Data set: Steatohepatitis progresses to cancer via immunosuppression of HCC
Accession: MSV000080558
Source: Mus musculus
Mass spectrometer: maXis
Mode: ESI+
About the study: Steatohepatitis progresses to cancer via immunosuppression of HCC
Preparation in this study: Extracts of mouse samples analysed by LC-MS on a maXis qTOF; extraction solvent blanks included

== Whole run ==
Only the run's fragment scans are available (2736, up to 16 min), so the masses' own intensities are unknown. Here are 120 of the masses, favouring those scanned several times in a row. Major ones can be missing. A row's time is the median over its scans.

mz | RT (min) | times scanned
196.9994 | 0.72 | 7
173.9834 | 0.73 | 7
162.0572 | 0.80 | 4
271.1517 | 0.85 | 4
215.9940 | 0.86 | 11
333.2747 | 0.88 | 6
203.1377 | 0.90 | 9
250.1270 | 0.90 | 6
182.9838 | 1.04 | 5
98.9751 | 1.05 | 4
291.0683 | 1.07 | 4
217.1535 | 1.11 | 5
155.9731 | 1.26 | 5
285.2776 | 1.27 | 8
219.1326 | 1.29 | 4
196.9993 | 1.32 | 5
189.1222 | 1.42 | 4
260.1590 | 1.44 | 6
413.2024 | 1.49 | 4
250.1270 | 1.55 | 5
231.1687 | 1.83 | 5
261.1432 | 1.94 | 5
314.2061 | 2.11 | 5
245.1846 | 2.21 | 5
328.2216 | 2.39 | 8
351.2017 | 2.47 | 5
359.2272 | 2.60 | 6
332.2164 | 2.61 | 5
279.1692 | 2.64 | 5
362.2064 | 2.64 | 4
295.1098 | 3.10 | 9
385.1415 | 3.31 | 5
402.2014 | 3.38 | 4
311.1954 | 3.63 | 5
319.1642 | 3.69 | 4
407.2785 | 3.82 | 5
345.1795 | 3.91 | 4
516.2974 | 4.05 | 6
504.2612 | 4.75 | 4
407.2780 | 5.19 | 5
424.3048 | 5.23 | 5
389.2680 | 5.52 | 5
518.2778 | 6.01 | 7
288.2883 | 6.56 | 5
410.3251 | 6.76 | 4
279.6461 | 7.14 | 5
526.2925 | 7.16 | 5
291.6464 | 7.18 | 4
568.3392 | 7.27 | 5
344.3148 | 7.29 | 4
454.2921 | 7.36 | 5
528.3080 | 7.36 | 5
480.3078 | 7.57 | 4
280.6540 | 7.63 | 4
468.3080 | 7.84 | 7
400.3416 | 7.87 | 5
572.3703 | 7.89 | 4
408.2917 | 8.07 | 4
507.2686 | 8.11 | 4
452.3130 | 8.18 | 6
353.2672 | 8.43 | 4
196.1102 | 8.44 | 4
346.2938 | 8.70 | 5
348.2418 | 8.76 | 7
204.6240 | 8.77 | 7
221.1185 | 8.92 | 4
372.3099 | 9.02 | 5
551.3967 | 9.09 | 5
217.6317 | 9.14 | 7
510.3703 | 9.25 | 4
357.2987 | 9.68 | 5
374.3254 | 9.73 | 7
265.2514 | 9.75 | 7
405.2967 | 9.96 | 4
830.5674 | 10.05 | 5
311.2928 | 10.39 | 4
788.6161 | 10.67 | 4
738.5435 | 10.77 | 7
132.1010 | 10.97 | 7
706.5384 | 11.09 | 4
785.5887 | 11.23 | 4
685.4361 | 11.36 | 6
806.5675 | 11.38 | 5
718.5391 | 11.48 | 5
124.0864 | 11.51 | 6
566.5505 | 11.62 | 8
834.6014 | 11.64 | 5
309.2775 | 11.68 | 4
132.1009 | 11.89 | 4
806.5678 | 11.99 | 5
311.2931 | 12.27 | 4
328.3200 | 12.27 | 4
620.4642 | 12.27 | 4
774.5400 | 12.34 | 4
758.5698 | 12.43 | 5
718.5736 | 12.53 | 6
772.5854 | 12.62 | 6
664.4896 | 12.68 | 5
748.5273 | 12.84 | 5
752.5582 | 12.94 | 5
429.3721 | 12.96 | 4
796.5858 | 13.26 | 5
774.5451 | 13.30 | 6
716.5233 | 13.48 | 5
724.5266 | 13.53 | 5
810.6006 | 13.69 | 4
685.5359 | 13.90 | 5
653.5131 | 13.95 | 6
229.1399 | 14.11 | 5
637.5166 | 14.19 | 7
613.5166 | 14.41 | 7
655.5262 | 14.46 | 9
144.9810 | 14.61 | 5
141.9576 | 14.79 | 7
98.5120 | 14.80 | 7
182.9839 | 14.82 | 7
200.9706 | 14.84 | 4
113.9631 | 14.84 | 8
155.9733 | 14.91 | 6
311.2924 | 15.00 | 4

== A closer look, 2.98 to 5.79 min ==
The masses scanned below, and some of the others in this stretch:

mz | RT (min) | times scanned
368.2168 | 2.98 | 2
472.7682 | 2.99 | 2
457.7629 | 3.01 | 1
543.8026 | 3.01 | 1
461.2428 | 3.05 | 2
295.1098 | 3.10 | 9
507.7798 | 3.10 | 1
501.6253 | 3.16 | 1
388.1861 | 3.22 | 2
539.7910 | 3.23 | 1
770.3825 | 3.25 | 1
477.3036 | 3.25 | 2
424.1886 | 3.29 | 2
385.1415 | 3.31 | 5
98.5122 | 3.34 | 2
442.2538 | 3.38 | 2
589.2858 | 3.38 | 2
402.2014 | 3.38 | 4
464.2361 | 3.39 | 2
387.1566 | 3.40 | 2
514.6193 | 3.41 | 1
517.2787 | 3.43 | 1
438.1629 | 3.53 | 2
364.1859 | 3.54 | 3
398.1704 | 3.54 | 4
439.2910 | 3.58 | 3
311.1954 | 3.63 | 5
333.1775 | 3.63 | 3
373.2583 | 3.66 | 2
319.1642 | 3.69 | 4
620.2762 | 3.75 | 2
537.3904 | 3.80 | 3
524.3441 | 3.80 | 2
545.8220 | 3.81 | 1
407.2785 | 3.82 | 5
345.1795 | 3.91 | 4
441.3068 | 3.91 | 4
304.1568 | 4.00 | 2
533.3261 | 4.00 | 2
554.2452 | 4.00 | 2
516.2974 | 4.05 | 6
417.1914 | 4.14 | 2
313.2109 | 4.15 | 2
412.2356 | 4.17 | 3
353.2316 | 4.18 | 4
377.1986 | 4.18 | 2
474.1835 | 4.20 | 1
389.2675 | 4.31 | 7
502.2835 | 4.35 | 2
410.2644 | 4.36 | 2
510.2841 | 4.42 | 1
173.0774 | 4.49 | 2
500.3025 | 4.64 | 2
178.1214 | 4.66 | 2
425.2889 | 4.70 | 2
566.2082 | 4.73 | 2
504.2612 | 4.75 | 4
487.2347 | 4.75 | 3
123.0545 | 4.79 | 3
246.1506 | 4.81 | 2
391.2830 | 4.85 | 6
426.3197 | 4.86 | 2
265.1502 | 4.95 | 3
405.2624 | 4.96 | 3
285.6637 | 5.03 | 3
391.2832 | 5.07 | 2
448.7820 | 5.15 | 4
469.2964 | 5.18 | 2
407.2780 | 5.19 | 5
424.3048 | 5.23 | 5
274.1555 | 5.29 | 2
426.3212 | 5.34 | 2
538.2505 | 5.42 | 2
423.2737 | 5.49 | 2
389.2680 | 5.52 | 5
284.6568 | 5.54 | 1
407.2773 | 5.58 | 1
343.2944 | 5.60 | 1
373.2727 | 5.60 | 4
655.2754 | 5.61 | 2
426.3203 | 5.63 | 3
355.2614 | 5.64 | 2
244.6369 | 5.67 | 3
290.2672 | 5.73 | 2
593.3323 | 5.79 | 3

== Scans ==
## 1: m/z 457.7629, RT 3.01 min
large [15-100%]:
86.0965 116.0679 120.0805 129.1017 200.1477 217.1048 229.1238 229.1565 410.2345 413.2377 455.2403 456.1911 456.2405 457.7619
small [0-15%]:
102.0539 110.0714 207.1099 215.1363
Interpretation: By mass alone: 120.0805 C8H10N+, 102.0539 C4H8NO2+, 86.0965 C5H12N+. Possible markers: 120.0805 (phenylalanine immonium), 86.0965 (leucine or isoleucine immonium). No confident formula. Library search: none.

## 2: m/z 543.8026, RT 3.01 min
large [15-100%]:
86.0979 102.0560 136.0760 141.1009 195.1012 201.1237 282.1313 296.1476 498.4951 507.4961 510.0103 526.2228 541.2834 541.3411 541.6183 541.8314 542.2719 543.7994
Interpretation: By mass alone: 136.0760 C8H10NO+. Possible markers: 136.0760 (tyrosine immonium). No confident formula. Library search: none.

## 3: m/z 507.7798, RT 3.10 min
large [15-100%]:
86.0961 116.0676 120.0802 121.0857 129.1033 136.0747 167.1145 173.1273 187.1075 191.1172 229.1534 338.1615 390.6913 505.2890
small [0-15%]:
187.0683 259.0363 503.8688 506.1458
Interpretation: By mass alone: 120.0802 C8H10N+, 86.0961 C5H12N+. Possible markers: 120.0802 (phenylalanine immonium), 86.0961 (leucine or isoleucine immonium). No confident formula. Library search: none.

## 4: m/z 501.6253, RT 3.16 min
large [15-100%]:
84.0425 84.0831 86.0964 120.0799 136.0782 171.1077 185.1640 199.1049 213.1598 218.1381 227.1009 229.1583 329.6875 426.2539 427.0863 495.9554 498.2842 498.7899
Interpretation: By mass alone: 120.0799 C8H10N+, 86.0964 C5H12N+. Possible markers: 120.0799 (phenylalanine immonium), 86.0964 (leucine or isoleucine immonium). No confident formula. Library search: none.

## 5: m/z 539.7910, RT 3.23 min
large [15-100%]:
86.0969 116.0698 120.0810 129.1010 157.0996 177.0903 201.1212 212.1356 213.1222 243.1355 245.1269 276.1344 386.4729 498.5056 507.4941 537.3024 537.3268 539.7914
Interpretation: By mass alone: 120.0810 C8H10N+, 116.0698 C5H10NO2+, 86.0969 C5H12N+. Possible markers: 120.0810 (phenylalanine immonium), 86.0969 (leucine or isoleucine immonium). No confident formula. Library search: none.

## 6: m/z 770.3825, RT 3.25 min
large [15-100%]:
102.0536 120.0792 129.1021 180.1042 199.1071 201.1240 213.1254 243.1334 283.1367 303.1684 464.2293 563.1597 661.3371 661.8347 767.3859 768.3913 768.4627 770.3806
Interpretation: By mass alone: 102.0536 C4H8NO2+. No confident formula. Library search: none.

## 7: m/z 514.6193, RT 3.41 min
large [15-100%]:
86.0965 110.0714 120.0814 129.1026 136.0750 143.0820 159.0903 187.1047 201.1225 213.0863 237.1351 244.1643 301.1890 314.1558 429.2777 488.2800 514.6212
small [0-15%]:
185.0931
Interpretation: By mass alone: 129.1026 C6H13N2O+, 120.0814 C8H10N+, 86.0965 C5H12N+. Possible markers: 120.0814 (phenylalanine immonium), 86.0965 (leucine or isoleucine immonium). No confident formula. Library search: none.

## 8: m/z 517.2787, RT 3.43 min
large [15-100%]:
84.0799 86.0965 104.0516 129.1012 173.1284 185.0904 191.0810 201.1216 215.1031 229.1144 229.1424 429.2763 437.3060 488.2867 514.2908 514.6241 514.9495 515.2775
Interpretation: By mass alone: 86.0965 C5H12N+, 84.0799 C5H10N+. Possible markers: 86.0965 (leucine or isoleucine immonium), 84.0799 (lysine or pipecolate immonium). No confident formula. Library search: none.

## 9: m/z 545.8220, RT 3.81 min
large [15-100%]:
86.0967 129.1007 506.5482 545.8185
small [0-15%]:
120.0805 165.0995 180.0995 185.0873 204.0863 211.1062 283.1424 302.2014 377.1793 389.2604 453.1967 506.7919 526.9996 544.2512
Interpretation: By mass alone: 120.0805 C8H10N+, 86.0967 C5H12N+. Possible markers: 120.0805 (phenylalanine immonium), 86.0967 (leucine or isoleucine immonium). No confident formula. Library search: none.

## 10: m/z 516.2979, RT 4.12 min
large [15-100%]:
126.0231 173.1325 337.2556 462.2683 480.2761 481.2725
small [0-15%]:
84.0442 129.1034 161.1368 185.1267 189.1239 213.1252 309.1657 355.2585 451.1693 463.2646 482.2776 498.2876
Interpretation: The ion is C26H46NO7S+. Likely class: Steroids and steroid derivatives.
Ranked candidates for C26H45NO7S [M+H]+: taurohyocholic acid, CC(CCC(=O)NCCS(=O)(=O)O)C1CCC2C3C(O)C(O)C4CC(O)CCC4(C)C3CCC12C: 0.14; CC(CCC(=O)NCCS(=O)(=O)O)C1CCC2C3(O)CCC4CC(O)CCC4(C)C3CC(O)C12C: 0.07; CC(CCC(=O)NCCS(=O)(=O)O)C1CCC2C3C(O)CC4CC(O)CCC4(C)C3(O)CCC12C: 0.03; something else: 0.76
Annotated peaks: 498.2876 C26H44NO6S+; 480.2761 C26H42NO5S+; 462.2683 C26H40NO4S+; 213.1252 C15H17O+; 173.1325 C13H17+; 84.0442 C4H6NO+

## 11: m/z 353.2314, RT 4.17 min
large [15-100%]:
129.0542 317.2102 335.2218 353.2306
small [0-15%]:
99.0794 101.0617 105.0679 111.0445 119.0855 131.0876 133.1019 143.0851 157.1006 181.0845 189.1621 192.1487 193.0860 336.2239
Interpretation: The ion is C20H33O5+.
Annotated peaks: 353.2306 precursor; 335.2218 C20H31O4+; 317.2102 C20H29O3+; 193.0860 C11H13O3+; 192.1487 C13H20O+•; 189.1621 C14H21+; 181.0845 C10H13O3+; 157.1006 C12H13+; 143.0851 C11H11+; 129.0542 C6H9O3+; 119.0855 C9H11+; 111.0445 C6H7O2+; 99.0794 C6H11O+

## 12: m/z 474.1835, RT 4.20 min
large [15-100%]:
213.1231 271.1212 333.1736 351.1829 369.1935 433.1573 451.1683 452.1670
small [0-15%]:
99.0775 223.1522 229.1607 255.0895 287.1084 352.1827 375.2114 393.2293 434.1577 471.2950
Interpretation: No confident formula. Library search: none.

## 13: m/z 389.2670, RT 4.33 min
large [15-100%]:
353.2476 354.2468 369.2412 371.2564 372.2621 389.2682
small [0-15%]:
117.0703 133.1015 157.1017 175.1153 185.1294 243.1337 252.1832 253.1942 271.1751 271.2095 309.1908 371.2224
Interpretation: The ion is C24H37O4+. Likely class: Steroids and steroid derivatives.
Ranked candidates: 3,12-Diketocholanic acid, CC(CCC(=O)O)C1CCC2C3CCC4CC(=O)CCC4(C)C3CC(=O)C12C as [M+H]+: 0.17; 3beta,7alpha,12alpha-Trihydroxychol-5-en-24-oic Acid, CC(CCC(=O)O)C1CCC2C3C(O)C=C4CC(O)CCC4(C)C3CC(O)C12C as [M+H-H2O]+: 0.04; 3,11-Dioxo-5beta-cholan-24-oic Acid, CC(CCC(=O)O)C1CCC2C3CCC4CC(=O)CCC4(C)C3C(=O)CC12C as [M+H]+: 0.04; something else: 0.75
Annotated peaks: 389.2682 precursor; 371.2564 C24H35O3+; 353.2476 C24H33O2+; 253.1942 C19H25+; 157.1017 C12H13+; 133.1015 C10H13+; 117.0703 C9H9+

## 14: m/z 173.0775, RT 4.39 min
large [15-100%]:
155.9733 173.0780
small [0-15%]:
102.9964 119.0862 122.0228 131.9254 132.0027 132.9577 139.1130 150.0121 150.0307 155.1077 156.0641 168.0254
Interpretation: Tentative composition C6H14NaO4+. The call may need more than this one scan.

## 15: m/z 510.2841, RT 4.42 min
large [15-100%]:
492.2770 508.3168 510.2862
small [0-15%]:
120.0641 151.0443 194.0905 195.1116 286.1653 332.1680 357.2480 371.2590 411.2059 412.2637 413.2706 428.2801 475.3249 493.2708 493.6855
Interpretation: By mass alone: 120.0641 C4H10NO3+. No confident formula. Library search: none.

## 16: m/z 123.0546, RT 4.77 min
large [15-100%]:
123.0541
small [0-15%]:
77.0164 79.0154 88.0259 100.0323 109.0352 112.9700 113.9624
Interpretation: Tentative composition C6H7N2O+. This scan alone may not settle the call.

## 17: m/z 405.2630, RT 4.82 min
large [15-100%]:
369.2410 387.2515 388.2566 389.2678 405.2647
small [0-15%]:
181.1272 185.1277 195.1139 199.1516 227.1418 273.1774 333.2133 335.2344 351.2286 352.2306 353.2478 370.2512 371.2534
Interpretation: Ion C24H37O5+, likely [M+H]+ of C24H36O5; structure open. Likely class: Steroids and steroid derivatives.
Annotated peaks: 405.2647 precursor; 387.2515 C24H35O4+; 369.2410 C24H33O3+; 351.2286 C24H31O2+; 227.1418 C16H19O+

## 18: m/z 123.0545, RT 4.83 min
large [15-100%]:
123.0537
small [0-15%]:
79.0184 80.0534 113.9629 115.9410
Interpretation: Ion C6H7N2O+, likely [M+H]+ of C6H6N2O; structure open.
Ranked candidates for C6H6N2O [M+H]+: Nicotinamide, NC(=O)c1cccnc1: 0.48; Isonicotinamide, NC(=O)c1ccncc1: 0.14; 2,3-dihydro-1H-pyrrolo[2,3-c]pyrrol-4-one, O=C1N=CC2=C1CCN2: 0.04; something else: 0.34
Annotated peaks: 123.0537 precursor; 79.0184 C5H3O+

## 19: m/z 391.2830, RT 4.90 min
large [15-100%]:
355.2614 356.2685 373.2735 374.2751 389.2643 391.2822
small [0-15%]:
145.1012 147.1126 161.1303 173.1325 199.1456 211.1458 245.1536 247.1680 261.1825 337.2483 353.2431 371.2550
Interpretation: The ion is C24H39O4+.
Annotated peaks: 391.2822 precursor; 373.2735 C24H37O3+; 356.2685 C24H36O2+•; 355.2614 C24H35O2+; 261.1825 C17H25O2+; 247.1680 C16H23O2+; 245.1536 C16H21O2+; 211.1458 C16H19+; 173.1325 C13H17+; 145.1012 C11H13+

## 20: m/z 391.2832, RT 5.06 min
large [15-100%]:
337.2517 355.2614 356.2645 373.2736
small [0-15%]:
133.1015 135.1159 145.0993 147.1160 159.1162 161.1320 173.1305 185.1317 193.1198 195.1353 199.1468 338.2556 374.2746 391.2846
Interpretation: The ion is C24H39O4+. Likely class: Steroids and steroid derivatives.
Annotated peaks: 391.2846 precursor; 373.2736 C24H37O3+; 355.2614 C24H35O2+; 337.2517 C24H33O+; 199.1468 C15H19+; 185.1317 C14H17+; 173.1305 C13H17+; 161.1320 C12H17+; 159.1162 C12H15+; 147.1160 C11H15+; 135.1159 C10H15+; 133.1015 C10H13+

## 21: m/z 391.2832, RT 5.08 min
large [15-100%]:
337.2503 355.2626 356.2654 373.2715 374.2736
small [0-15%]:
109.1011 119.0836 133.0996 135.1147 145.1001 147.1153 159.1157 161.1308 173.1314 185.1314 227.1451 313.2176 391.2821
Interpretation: The ion is C24H39O4+. Likely class: Steroids and steroid derivatives.
Annotated peaks: 391.2821 precursor; 373.2715 C24H37O3+; 355.2626 C24H35O2+; 337.2503 C24H33O+; 185.1314 C14H17+; 173.1314 C13H17+; 161.1308 C12H17+; 159.1157 C12H15+; 147.1153 C11H15+; 145.1001 C11H13+; 133.0996 C10H13+; 109.1011 C8H13+

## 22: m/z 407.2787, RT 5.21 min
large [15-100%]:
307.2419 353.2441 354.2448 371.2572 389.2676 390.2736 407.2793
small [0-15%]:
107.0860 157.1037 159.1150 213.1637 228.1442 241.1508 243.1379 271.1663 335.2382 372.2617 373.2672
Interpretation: The ion is C24H39O5+. Likely class: Steroids and steroid derivatives.
Annotated peaks: 407.2793 precursor; 389.2676 C24H37O4+; 371.2572 C24H35O3+; 353.2441 C24H33O2+; 335.2382 C24H31O+; 307.2419 C23H31+; 213.1637 C16H21+; 159.1150 C12H15+; 107.0860 C8H11+

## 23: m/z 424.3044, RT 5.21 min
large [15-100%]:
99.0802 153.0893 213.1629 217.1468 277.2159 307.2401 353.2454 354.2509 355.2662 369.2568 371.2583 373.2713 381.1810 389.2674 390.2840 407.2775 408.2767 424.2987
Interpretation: The ion is C24H42NO5+. Likely class: Steroids and steroid derivatives.
Annotated peaks: 407.2775 C24H39O5+; 389.2674 C24H37O4+; 371.2583 C24H35O3+; 353.2454 C24H33O2+; 307.2401 C23H31+; 277.2159 C18H29O2+; 217.1468 C14H19NO+•; 213.1629 C16H21+; 153.0893 C9H13O2+; 99.0802 C6H11O+

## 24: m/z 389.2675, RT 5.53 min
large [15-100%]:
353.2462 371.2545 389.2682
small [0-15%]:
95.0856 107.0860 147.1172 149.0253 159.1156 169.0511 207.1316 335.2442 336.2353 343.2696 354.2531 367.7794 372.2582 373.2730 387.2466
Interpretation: The ion is C24H37O4+.

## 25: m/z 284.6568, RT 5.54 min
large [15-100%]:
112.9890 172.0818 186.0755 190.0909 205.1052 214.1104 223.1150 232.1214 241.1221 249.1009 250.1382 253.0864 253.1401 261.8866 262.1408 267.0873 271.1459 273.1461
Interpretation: No confident formula. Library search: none.

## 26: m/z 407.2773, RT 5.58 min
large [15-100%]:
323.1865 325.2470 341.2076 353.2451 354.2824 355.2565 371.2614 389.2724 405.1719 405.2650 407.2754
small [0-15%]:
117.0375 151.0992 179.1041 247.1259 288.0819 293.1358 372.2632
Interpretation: Tentative composition C24H39O5+.

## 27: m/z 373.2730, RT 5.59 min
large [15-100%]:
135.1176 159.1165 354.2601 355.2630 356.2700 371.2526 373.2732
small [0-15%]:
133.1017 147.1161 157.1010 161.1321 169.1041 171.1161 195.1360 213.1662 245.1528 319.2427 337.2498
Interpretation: Tentative composition C24H37O3+. Likely class: Steroids and steroid derivatives. May be an in-source fragment.
Annotated peaks: 373.2732 precursor; 356.2700 C24H36O2+•; 355.2630 C24H35O2+; 337.2498 C24H33O+; 319.2427 C24H31+; 245.1528 C16H21O2+; 195.1360 C12H19O2+; 171.1161 C13H15+; 161.1321 C12H17+; 159.1165 C12H15+; 157.1010 C12H13+; 147.1161 C11H15+; 133.1017 C10H13+

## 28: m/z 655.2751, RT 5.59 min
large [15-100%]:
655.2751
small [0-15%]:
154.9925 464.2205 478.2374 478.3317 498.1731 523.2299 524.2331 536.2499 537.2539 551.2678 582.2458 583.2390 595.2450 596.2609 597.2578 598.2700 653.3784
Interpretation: Precursor loses C5H8O4 to 523.2299. No confident formula. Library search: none.

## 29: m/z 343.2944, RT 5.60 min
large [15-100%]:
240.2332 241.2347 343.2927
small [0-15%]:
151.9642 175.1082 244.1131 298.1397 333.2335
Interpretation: The ion is C19H39N2O3+. This scan alone may not settle the call.

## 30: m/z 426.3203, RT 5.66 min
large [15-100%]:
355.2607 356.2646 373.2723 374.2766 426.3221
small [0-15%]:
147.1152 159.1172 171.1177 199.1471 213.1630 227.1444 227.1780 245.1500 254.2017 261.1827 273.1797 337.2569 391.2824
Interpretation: cholic acid, C24H40O5, [M+NH4]+, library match (level 2). SMILES CC(CCC(=O)O)C1CCC2C3C(O)CC4CC(O)CCC4(C)C3CC(O)C12C. (Lipids and lipid-like molecules / Steroids and steroid derivatives).
Annotated peaks: 426.3221 precursor; 391.2824 C24H39O4+; 373.2723 C24H37O3+; 355.2607 C24H35O2+; 227.1780 C17H23+; 213.1630 C16H21+; 199.1471 C15H19+; 159.1172 C12H15+; 147.1152 C11H15+

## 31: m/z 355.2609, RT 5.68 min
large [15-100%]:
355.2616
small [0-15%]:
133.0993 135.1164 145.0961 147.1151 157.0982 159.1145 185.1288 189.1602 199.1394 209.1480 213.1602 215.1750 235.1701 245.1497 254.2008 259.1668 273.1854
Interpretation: The ion is C24H35O2+. May be an in-source fragment.

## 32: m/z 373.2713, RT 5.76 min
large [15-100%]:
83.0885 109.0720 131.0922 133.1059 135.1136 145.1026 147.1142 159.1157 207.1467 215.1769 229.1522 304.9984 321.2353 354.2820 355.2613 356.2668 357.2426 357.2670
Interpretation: Appears at about the same time as scan 30, and the two masses fit one molecule, C24H40O5, as [M+NH4]+ there and [M+H-2H2O]+ here. Without that clue: Precursor loses H2O to 355.2613. By mass alone: 159.1157 C12H15+. No confident formula. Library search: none.

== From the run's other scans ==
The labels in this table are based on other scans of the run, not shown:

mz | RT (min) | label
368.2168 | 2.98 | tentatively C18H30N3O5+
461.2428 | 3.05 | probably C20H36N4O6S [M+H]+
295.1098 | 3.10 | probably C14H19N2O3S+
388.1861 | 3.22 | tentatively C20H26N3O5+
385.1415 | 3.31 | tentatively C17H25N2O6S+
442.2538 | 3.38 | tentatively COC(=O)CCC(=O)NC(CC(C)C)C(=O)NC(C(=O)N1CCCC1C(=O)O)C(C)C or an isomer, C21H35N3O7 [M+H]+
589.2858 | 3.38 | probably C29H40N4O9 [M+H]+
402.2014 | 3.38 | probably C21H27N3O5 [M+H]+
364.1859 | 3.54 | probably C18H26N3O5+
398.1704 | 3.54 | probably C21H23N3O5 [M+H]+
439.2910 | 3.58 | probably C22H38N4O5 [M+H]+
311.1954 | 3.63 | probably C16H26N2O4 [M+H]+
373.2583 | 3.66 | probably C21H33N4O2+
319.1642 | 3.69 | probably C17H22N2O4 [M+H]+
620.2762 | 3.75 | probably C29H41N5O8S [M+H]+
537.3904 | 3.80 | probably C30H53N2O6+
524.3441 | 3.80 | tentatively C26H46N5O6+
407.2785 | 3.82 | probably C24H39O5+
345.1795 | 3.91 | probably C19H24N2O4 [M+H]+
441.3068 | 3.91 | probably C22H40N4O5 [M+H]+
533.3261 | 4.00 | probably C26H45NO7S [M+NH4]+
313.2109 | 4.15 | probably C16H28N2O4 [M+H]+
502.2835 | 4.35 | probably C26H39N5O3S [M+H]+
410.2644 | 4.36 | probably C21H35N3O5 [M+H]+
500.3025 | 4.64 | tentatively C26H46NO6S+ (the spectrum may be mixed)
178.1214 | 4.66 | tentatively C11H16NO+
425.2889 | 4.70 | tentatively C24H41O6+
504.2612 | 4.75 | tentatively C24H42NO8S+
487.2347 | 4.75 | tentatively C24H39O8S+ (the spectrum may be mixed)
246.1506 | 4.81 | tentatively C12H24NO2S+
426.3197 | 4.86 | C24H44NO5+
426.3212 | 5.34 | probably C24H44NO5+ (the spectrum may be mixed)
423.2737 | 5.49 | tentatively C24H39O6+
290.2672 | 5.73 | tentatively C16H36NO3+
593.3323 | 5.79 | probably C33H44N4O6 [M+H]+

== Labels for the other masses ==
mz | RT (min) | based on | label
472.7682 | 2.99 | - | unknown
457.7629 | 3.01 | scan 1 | unknown
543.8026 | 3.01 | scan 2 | unknown
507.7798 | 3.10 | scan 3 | unknown
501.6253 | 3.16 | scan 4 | unknown
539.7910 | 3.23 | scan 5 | unknown
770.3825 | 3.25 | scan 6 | unknown
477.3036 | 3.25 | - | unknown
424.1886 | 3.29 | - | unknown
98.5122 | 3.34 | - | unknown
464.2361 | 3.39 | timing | probably [M+Na]+ of the molecule that gives 442.2538 (C21H35N3O7)
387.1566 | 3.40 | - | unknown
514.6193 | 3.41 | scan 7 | unknown
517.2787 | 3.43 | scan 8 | unknown
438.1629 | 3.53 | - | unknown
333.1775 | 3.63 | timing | probably [M+Na]+ of the molecule that gives 311.1954 (C16H26N2O4)
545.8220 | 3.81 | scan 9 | unknown
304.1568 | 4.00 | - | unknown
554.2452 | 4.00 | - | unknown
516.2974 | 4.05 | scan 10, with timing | probably [M+H]+ of the molecule that gives 533.3261 (C26H45NO7S)
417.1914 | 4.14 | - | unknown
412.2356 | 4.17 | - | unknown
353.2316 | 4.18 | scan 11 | C20H33O5+
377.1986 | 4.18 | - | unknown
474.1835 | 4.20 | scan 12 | unknown
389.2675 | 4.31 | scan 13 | C24H37O4+
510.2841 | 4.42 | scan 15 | unknown
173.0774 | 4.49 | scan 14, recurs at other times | tentatively C6H14NaO4+ (perhaps background, or a peak's tail)
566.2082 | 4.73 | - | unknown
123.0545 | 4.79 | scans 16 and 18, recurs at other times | probably C6H6N2O [M+H]+ (perhaps background, or a peak's tail)
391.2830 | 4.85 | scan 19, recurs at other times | C24H39O4+ (perhaps background, or a peak's tail)
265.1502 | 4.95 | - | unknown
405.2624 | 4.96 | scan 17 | probably C24H36O5 [M+H]+
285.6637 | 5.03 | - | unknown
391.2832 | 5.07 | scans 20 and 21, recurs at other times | C24H39O4+ (perhaps background, or a peak's tail)
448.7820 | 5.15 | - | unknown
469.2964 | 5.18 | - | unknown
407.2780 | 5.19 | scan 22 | C24H39O5+
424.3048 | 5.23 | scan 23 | C24H42NO5+
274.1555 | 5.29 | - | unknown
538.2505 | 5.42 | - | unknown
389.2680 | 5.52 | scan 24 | probably C24H37O4+
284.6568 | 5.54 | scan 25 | unknown
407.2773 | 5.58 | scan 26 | tentatively C24H39O5+
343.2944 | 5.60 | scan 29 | probably C19H39N2O3+
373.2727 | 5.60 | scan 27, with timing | probably [M+H-2H2O]+ of the molecule that gives 426.3203 (putatively cholic acid)
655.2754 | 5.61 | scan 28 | unknown
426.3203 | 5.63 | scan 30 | putatively cholic acid, C24H40O5 [M+NH4]+
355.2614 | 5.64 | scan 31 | probably C24H35O2+
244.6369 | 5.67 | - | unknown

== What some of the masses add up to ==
- At 3.38 min, 2 masses probably come from one molecule, tentatively COC(=O)CCC(=O)NC(CC(C)C)C(=O)NC(C(=O)N1CCCC1C(=O)O)C(C)C or an isomer (C21H35N3O7): 442.2538 [M+H]+ and 464.2361 [M+Na]+.
- At 3.63 min, 2 masses probably come from one molecule, C16H26N2O4: 311.1954 [M+H]+ and 333.1775 [M+Na]+.
- At 4.00 min, 2 masses probably come from one molecule, C26H45NO7S: 533.3261 [M+NH4]+ and 516.2974 [M+H]+.
- At 5.63 min, 2 masses probably come from one molecule, putatively cholic acid (C24H40O5): 426.3203 [M+NH4]+ and 373.2727 [M+H-2H2O]+.